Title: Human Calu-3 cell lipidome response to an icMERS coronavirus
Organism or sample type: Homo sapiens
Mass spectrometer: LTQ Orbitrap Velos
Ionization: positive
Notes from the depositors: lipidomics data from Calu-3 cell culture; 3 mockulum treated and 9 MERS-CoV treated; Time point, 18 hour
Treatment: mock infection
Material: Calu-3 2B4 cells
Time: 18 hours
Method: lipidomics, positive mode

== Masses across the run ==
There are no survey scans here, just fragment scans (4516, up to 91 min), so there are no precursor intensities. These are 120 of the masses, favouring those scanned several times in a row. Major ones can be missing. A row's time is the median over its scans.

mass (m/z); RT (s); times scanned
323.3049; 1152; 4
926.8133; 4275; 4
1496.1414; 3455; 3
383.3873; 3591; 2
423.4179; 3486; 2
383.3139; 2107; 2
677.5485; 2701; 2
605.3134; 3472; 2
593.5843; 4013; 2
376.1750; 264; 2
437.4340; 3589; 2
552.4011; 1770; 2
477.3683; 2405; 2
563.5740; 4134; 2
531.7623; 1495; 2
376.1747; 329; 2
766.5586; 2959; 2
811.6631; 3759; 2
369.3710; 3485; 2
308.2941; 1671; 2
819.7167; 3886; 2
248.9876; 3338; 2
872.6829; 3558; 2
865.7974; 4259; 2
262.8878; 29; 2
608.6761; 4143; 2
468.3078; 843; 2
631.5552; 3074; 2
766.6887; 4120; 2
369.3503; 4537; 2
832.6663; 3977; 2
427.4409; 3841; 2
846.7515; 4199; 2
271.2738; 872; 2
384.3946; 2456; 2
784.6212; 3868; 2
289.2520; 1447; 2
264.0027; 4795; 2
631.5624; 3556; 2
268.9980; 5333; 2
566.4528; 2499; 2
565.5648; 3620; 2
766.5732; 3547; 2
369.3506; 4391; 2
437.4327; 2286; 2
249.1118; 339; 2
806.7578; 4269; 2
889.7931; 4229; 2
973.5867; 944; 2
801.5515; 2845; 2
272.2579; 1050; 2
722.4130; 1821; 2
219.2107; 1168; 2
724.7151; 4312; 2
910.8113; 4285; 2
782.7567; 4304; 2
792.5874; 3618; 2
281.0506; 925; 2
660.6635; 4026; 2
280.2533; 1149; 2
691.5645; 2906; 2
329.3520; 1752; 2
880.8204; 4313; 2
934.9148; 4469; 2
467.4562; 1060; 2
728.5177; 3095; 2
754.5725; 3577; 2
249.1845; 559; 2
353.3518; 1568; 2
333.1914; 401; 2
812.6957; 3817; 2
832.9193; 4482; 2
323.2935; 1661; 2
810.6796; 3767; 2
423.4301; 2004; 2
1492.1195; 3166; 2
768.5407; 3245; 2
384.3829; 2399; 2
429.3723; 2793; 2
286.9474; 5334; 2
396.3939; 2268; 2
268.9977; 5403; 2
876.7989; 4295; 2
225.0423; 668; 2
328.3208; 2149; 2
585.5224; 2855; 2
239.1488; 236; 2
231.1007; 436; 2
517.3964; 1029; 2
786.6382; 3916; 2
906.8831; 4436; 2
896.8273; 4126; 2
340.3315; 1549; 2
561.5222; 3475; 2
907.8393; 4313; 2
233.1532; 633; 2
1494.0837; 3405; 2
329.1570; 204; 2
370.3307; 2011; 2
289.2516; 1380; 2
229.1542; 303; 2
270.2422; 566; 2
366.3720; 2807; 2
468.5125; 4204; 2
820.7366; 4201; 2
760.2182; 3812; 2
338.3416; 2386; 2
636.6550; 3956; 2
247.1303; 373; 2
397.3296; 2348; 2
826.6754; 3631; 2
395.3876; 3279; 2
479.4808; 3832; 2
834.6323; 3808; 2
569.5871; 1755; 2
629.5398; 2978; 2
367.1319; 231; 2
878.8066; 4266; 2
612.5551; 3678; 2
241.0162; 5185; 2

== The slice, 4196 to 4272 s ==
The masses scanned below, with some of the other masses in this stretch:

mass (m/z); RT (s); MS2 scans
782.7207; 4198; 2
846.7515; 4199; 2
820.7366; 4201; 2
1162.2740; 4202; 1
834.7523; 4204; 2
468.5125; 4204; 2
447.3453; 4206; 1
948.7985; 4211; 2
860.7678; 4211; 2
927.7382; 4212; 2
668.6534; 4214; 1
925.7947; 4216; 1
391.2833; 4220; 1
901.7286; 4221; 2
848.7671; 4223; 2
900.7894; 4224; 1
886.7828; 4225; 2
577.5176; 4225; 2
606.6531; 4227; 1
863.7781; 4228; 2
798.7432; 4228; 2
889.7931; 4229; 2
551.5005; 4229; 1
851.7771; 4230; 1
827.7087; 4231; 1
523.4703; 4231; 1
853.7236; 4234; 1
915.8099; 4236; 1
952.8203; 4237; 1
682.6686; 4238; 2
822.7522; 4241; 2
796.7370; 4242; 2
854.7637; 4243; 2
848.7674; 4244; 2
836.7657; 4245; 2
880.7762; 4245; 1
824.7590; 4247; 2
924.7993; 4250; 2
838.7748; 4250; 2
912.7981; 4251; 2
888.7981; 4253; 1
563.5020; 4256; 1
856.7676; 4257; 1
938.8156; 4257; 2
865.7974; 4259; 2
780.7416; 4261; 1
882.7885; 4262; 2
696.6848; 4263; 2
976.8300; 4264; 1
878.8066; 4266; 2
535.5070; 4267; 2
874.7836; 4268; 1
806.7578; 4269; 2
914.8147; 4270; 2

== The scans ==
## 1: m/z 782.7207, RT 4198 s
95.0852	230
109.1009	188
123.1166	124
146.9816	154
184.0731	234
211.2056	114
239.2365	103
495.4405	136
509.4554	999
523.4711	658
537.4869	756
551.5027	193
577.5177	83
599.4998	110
[M+NH4]+ of TG 45:0, C48H92O6 (rule-based lipid annotation). Only the total of carbons and double bonds is known.
Assigned peaks:
m/z 95.0852 C7H11+
m/z 109.1009 C8H13+
m/z 123.1166 C9H15+
m/z 211.2056 C14H27O+
m/z 239.2365 C16H31O+
m/z 495.4405 C31H59O4+
m/z 509.4554 C32H61O4+
m/z 523.4711 C33H63O4+
m/z 537.4869 C34H65O4+
m/z 551.5027 C35H67O4+

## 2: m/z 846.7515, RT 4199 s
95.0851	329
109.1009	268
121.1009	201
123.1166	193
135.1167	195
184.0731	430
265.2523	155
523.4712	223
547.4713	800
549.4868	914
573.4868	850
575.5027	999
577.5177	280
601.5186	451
Lipid: TG 50:3 (C53H96O6, [M+NH4]+). Sum composition; the individual chains are not resolved.
Assigned peaks:
m/z 95.0851 C7H11+
m/z 109.1009 C8H13+
m/z 121.1009 C9H13+
m/z 123.1166 C9H15+
m/z 135.1167 C10H15+
m/z 265.2523 C18H33O+
m/z 523.4712 C33H63O4+
m/z 547.4713 C35H63O4+
m/z 549.4868 C35H65O4+
m/z 573.4868 C37H65O4+
m/z 575.5027 C37H67O4+
m/z 577.5177 C37H69O4+
m/z 601.5186 C39H69O4+

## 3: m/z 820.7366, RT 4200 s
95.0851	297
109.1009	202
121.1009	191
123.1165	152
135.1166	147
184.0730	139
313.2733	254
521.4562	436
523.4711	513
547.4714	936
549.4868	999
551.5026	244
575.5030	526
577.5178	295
triacylglycerol; TG 48:2; C51H94O6; [M+NH4]+. Sum composition; the individual chains are not resolved.
Assigned peaks:
m/z 95.0851 C7H11+
m/z 109.1009 C8H13+
m/z 121.1009 C9H13+
m/z 123.1165 C9H15+
m/z 135.1166 C10H15+
m/z 313.2733 C19H37O3+
m/z 521.4562 C33H61O4+
m/z 523.4711 C33H63O4+
m/z 547.4714 C35H63O4+
m/z 549.4868 C35H65O4+
m/z 551.5026 C35H67O4+
m/z 575.5030 C37H67O4+
m/z 577.5178 C37H69O4+

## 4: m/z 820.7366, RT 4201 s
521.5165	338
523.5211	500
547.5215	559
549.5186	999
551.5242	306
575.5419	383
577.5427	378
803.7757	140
Ion formula C51H98NO6+; adduct and structure open. A better scan would help confirm this.

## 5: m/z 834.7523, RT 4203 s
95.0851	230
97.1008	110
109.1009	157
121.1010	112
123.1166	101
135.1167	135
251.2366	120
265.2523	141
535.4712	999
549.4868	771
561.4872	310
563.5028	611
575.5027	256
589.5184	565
Level 3: TG 49:2 | C52H96O6 | [M+NH4]+.
Assigned peaks:
m/z 95.0851 C7H11+
m/z 97.1008 C7H13+
m/z 109.1009 C8H13+
m/z 121.1010 C9H13+
m/z 123.1166 C9H15+
m/z 135.1167 C10H15+
m/z 251.2366 C17H31O+
m/z 265.2523 C18H33O+
m/z 535.4712 C34H63O4+
m/z 549.4868 C35H65O4+
m/z 561.4872 C36H65O4+
m/z 563.5028 C36H67O4+
m/z 575.5027 C37H67O4+
m/z 589.5184 C38H69O4+

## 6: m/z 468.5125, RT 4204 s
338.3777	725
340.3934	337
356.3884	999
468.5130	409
Ion C31H66NO+, likely [M]+ of C31H66NO; structure open. Estimated probability 0.86.
Assigned peaks:
m/z 338.3777 C23H48N+
m/z 340.3934 C23H50N+
m/z 356.3884 C23H50NO+
m/z 468.5130 C31H66NO+ precursor

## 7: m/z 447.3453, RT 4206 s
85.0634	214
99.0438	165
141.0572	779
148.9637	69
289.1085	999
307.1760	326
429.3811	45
Best ion formula, uncertain: C28H47O4+. A better scan would help confirm this. Some main peaks are unassigned, so the spectrum may be mixed.

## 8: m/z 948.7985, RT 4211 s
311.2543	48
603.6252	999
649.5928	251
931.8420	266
Best ion formula, uncertain: C61H106NO6+. A better scan would help confirm this.

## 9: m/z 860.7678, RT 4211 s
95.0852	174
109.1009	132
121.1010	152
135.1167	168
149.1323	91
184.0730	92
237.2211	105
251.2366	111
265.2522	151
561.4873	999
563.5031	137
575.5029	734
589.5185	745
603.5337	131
Lipid: TG 51:3 (C54H98O6, [M+NH4]+). Only the total of carbons and double bonds is known.
Assigned peaks:
m/z 95.0852 C7H11+
m/z 109.1009 C8H13+
m/z 121.1010 C9H13+
m/z 135.1167 C10H15+
m/z 149.1323 C11H17+
m/z 237.2211 C16H29O+
m/z 251.2366 C17H31O+
m/z 265.2522 C18H33O+
m/z 561.4873 C36H65O4+
m/z 563.5031 C36H67O4+
m/z 575.5029 C37H67O4+
m/z 589.5185 C38H69O4+
m/z 603.5337 C39H71O4+

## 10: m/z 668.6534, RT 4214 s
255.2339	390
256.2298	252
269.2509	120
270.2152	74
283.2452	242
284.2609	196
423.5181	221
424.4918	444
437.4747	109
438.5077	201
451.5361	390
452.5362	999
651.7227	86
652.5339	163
Best ion formula, uncertain: C42H86NO4+.

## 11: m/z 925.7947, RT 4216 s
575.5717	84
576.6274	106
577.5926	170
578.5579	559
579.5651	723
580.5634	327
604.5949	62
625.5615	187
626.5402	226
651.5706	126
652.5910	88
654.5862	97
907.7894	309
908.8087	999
Best ion formula, uncertain: C58H105N2O6+. This ion alone may not settle the call.

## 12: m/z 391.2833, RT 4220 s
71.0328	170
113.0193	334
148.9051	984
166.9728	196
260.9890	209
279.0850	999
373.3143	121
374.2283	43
Best ion formula, uncertain: C24H39O4+. A better scan would help confirm this. Some main peaks are unassigned, so the spectrum may be mixed.

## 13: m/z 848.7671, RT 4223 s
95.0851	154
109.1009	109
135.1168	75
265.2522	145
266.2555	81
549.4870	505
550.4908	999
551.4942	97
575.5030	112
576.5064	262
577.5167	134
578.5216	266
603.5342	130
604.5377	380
triacylglycerol; TG 50:2; C53H98O6; [M+NH4]+.
Assigned peaks:
m/z 95.0851 C7H11+
m/z 109.1009 C8H13+
m/z 135.1168 C10H15+
m/z 265.2522 C18H33O+
m/z 549.4870 C35H65O4+
m/z 575.5030 C37H67O4+
m/z 577.5167 C37H69O4+
m/z 603.5342 C39H71O4+

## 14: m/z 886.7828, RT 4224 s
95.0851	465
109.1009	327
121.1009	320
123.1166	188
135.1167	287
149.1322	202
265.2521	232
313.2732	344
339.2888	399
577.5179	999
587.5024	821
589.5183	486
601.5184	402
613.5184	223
[M+NH4]+ of TG 53:4, C56H100O6 (rule-based lipid annotation). Sum composition; the individual chains are not resolved.
Assigned peaks:
m/z 95.0851 C7H11+
m/z 109.1009 C8H13+
m/z 121.1009 C9H13+
m/z 123.1166 C9H15+
m/z 135.1167 C10H15+
m/z 149.1322 C11H17+
m/z 265.2521 C18H33O+
m/z 313.2732 C19H37O3+
m/z 339.2888 C21H39O3+
m/z 577.5179 C37H69O4+
m/z 587.5024 C38H67O4+
m/z 589.5183 C38H69O4+
m/z 601.5184 C39H69O4+
m/z 613.5184 C40H69O4+

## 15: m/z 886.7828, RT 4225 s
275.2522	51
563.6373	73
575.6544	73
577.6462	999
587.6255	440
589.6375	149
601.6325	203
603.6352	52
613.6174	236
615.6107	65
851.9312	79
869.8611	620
Best ion formula, uncertain: C56H104NO6+.

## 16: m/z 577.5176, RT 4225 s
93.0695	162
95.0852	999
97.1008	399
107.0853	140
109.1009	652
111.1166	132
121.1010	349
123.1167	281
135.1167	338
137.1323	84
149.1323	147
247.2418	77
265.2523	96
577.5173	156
Ion formula C37H69O4+; adduct and structure open. Estimated probability 1.00. Likely class: Glycerolipids.
Assigned peaks:
m/z 93.0695 C7H9+
m/z 95.0852 C7H11+
m/z 97.1008 C7H13+
m/z 107.0853 C8H11+
m/z 109.1009 C8H13+
m/z 111.1166 C8H15+
m/z 121.1010 C9H13+
m/z 123.1167 C9H15+
m/z 135.1167 C10H15+
m/z 137.1323 C10H17+
m/z 149.1323 C11H17+
m/z 247.2418 C18H31+
m/z 265.2523 C18H33O+
m/z 577.5173 C37H69O4+ precursor

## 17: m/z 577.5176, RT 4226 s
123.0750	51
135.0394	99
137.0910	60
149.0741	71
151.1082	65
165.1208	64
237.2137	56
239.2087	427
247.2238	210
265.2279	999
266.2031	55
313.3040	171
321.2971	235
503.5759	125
Ion formula C37H69O4+; adduct and structure open. A better scan would help confirm this.

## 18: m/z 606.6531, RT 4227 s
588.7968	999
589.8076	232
Reads as inorganic or metal-containing ion. A better scan would help confirm this. Estimated probability 0.78.

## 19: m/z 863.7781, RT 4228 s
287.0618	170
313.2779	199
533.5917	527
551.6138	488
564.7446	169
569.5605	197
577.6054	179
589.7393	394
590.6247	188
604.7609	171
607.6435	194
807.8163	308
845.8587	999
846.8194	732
Best ion formula, uncertain: C53H103N2O6+. This ion alone may not settle the call.

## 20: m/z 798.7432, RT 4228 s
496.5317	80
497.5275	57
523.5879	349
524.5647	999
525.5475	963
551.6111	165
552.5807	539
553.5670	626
Best ion formula, uncertain: C49H98NO6+. The selected precursor is its M+2 isotope peak.

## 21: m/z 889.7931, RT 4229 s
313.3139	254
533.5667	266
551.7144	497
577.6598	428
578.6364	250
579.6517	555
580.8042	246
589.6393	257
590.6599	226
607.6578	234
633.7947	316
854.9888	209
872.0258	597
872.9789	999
Best ion formula, uncertain: C55H105N2O6+. This ion alone may not settle the call.

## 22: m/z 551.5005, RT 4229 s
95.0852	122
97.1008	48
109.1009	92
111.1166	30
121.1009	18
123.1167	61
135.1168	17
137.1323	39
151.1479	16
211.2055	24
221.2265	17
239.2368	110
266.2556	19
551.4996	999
Best ion formula, uncertain: C35H67O4+. A better scan would help confirm this. Estimated probability 0.82.
Assigned peaks:
m/z 95.0852 C7H11+
m/z 97.1008 C7H13+
m/z 109.1009 C8H13+
m/z 111.1166 C8H15+
m/z 121.1009 C9H13+
m/z 123.1167 C9H15+
m/z 135.1168 C10H15+
m/z 137.1323 C10H17+
m/z 151.1479 C11H19+
m/z 211.2055 C14H27O+
m/z 221.2265 C16H29+
m/z 239.2368 C16H31O+
m/z 551.4996 C35H67O4+ precursor

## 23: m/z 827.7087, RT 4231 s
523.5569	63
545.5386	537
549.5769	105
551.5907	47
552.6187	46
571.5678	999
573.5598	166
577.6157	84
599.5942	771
Ion C51H96NaO6+, likely [M+Na]+ of C51H96O6; structure open. Estimated probability 0.88. Likely class: Glycerolipids. A better scan would help confirm this.
Assigned peaks:
m/z 571.5678 C36H75O4+
m/z 599.5942 C38H79O4+

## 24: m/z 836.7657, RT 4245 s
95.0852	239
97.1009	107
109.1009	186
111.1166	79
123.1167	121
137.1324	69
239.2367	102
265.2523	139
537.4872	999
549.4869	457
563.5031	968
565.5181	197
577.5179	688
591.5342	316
Level 3: TG 49:1 | C52H98O6 | [M+NH4]+.
Assigned peaks:
m/z 95.0852 C7H11+
m/z 97.1009 C7H13+
m/z 109.1009 C8H13+
m/z 111.1166 C8H15+
m/z 123.1167 C9H15+
m/z 137.1324 C10H17+
m/z 239.2367 C16H31O+
m/z 265.2523 C18H33O+
m/z 537.4872 C34H65O4+
m/z 549.4869 C35H65O4+
m/z 563.5031 C36H67O4+
m/z 565.5181 C36H69O4+
m/z 577.5179 C37H69O4+
m/z 591.5342 C38H71O4+

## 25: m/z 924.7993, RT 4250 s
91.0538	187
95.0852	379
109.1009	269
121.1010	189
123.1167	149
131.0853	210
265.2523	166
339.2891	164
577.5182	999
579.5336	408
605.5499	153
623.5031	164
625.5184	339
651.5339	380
Lipid: TG 56:6 (C59H102O6, [M+NH4]+). Only the total of carbons and double bonds is known.
Assigned peaks:
m/z 91.0538 C7H7+
m/z 95.0852 C7H11+
m/z 109.1009 C8H13+
m/z 121.1010 C9H13+
m/z 123.1167 C9H15+
m/z 131.0853 C10H11+
m/z 265.2523 C18H33O+
m/z 339.2891 C21H39O3+
m/z 577.5182 C37H69O4+
m/z 579.5336 C37H71O4+
m/z 605.5499 C39H73O4+
m/z 623.5031 C41H67O4+
m/z 625.5184 C41H69O4+
m/z 651.5339 C43H71O4+

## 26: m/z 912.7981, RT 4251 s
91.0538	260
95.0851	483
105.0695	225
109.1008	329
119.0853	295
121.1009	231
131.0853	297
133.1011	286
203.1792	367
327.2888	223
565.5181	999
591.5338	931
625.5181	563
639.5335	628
[M+NH4]+ of TG 55:5, C58H102O6 (rule-based lipid annotation). Sum composition; the individual chains are not resolved.
Assigned peaks:
m/z 91.0538 C7H7+
m/z 95.0851 C7H11+
m/z 105.0695 C8H9+
m/z 109.1008 C8H13+
m/z 119.0853 C9H11+
m/z 121.1009 C9H13+
m/z 131.0853 C10H11+
m/z 133.1011 C10H13+
m/z 203.1792 C15H23+
m/z 327.2888 C20H39O3+
m/z 565.5181 C36H69O4+
m/z 591.5338 C38H71O4+
m/z 625.5181 C41H69O4+
m/z 639.5335 C42H71O4+

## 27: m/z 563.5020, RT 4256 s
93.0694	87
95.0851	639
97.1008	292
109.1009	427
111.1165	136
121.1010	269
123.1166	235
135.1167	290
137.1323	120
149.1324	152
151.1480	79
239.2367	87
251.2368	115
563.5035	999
Ion formula C36H67O4+; adduct and structure open. Estimated probability 0.99. Likely class: Glycerolipids.
Assigned peaks:
m/z 93.0694 C7H9+
m/z 95.0851 C7H11+
m/z 97.1008 C7H13+
m/z 109.1009 C8H13+
m/z 111.1165 C8H15+
m/z 121.1010 C9H13+
m/z 123.1166 C9H15+
m/z 135.1167 C10H15+
m/z 137.1323 C10H17+
m/z 149.1324 C11H17+
m/z 151.1480 C11H19+
m/z 239.2367 C16H31O+
m/z 251.2368 C17H31O+
m/z 563.5035 C36H67O4+ precursor

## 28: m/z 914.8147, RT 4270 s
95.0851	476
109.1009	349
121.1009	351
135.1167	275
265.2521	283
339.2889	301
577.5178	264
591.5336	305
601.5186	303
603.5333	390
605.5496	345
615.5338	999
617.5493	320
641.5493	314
[M+NH4]+ of TG 55:4, C58H104O6 (rule-based lipid annotation). Only the total of carbons and double bonds is known.
Assigned peaks:
m/z 95.0851 C7H11+
m/z 109.1009 C8H13+
m/z 121.1009 C9H13+
m/z 135.1167 C10H15+
m/z 265.2521 C18H33O+
m/z 339.2889 C21H39O3+
m/z 577.5178 C37H69O4+
m/z 591.5336 C38H71O4+
m/z 601.5186 C39H69O4+
m/z 603.5333 C39H71O4+
m/z 605.5496 C39H73O4+
m/z 615.5338 C40H71O4+
m/z 617.5493 C40H73O4+
m/z 641.5493 C42H73O4+

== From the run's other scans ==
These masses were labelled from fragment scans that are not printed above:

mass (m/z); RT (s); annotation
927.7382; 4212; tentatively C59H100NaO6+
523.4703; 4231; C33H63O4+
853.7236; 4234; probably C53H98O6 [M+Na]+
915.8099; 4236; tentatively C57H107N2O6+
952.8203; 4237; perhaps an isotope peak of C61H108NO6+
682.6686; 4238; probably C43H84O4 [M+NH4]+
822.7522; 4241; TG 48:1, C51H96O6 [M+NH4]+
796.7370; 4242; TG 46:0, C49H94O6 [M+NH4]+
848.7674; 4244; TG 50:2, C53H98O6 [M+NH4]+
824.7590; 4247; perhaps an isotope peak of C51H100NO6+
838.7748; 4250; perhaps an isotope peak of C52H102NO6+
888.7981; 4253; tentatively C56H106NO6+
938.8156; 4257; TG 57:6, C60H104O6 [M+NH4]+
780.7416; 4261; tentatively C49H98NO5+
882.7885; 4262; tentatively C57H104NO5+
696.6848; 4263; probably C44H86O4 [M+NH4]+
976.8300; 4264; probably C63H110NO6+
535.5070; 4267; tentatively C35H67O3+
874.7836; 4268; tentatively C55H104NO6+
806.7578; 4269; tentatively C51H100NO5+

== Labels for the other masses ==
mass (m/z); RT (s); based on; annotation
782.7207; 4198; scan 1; TG 45:0, C48H92O6 [M+NH4]+
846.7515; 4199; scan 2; TG 50:3, C53H96O6 [M+NH4]+
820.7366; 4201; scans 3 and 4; TG 48:2, C51H94O6 [M+NH4]+
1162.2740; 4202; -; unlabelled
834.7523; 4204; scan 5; TG 49:2, C52H96O6 [M+NH4]+
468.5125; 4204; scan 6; probably C31H66NO [M]+
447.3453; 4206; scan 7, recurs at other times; tentatively C28H47O4+ (the spectrum may be mixed) (perhaps background, or a peak's tail)
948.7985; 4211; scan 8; tentatively C61H106NO6+
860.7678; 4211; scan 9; TG 51:3, C54H98O6 [M+NH4]+
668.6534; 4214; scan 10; tentatively C42H86NO4+
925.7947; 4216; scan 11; tentatively C58H105N2O6+
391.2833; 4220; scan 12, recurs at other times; tentatively C24H39O4+ (the spectrum may be mixed) (perhaps background, or a peak's tail)
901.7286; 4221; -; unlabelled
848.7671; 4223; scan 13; TG 50:2, C53H98O6 [M+NH4]+
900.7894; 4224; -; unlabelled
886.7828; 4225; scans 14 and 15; TG 53:4, C56H100O6 [M+NH4]+
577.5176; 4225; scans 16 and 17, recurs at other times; C37H69O4+ (perhaps background, or a peak's tail)
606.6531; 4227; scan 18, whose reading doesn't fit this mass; unlabelled
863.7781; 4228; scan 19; tentatively C53H103N2O6+
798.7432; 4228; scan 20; perhaps an isotope peak of C49H98NO6+
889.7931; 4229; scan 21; tentatively C55H105N2O6+
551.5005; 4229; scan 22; tentatively C35H67O4+
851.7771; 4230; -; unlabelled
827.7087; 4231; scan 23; probably C51H96O6 [M+Na]+
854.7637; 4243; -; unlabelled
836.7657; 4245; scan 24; TG 49:1, C52H98O6 [M+NH4]+
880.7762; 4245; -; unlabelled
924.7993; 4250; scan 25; TG 56:6, C59H102O6 [M+NH4]+
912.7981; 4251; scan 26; TG 55:5, C58H102O6 [M+NH4]+
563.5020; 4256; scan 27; C36H67O4+
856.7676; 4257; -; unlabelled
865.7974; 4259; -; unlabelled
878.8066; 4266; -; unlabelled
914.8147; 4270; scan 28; TG 55:4, C58H104O6 [M+NH4]+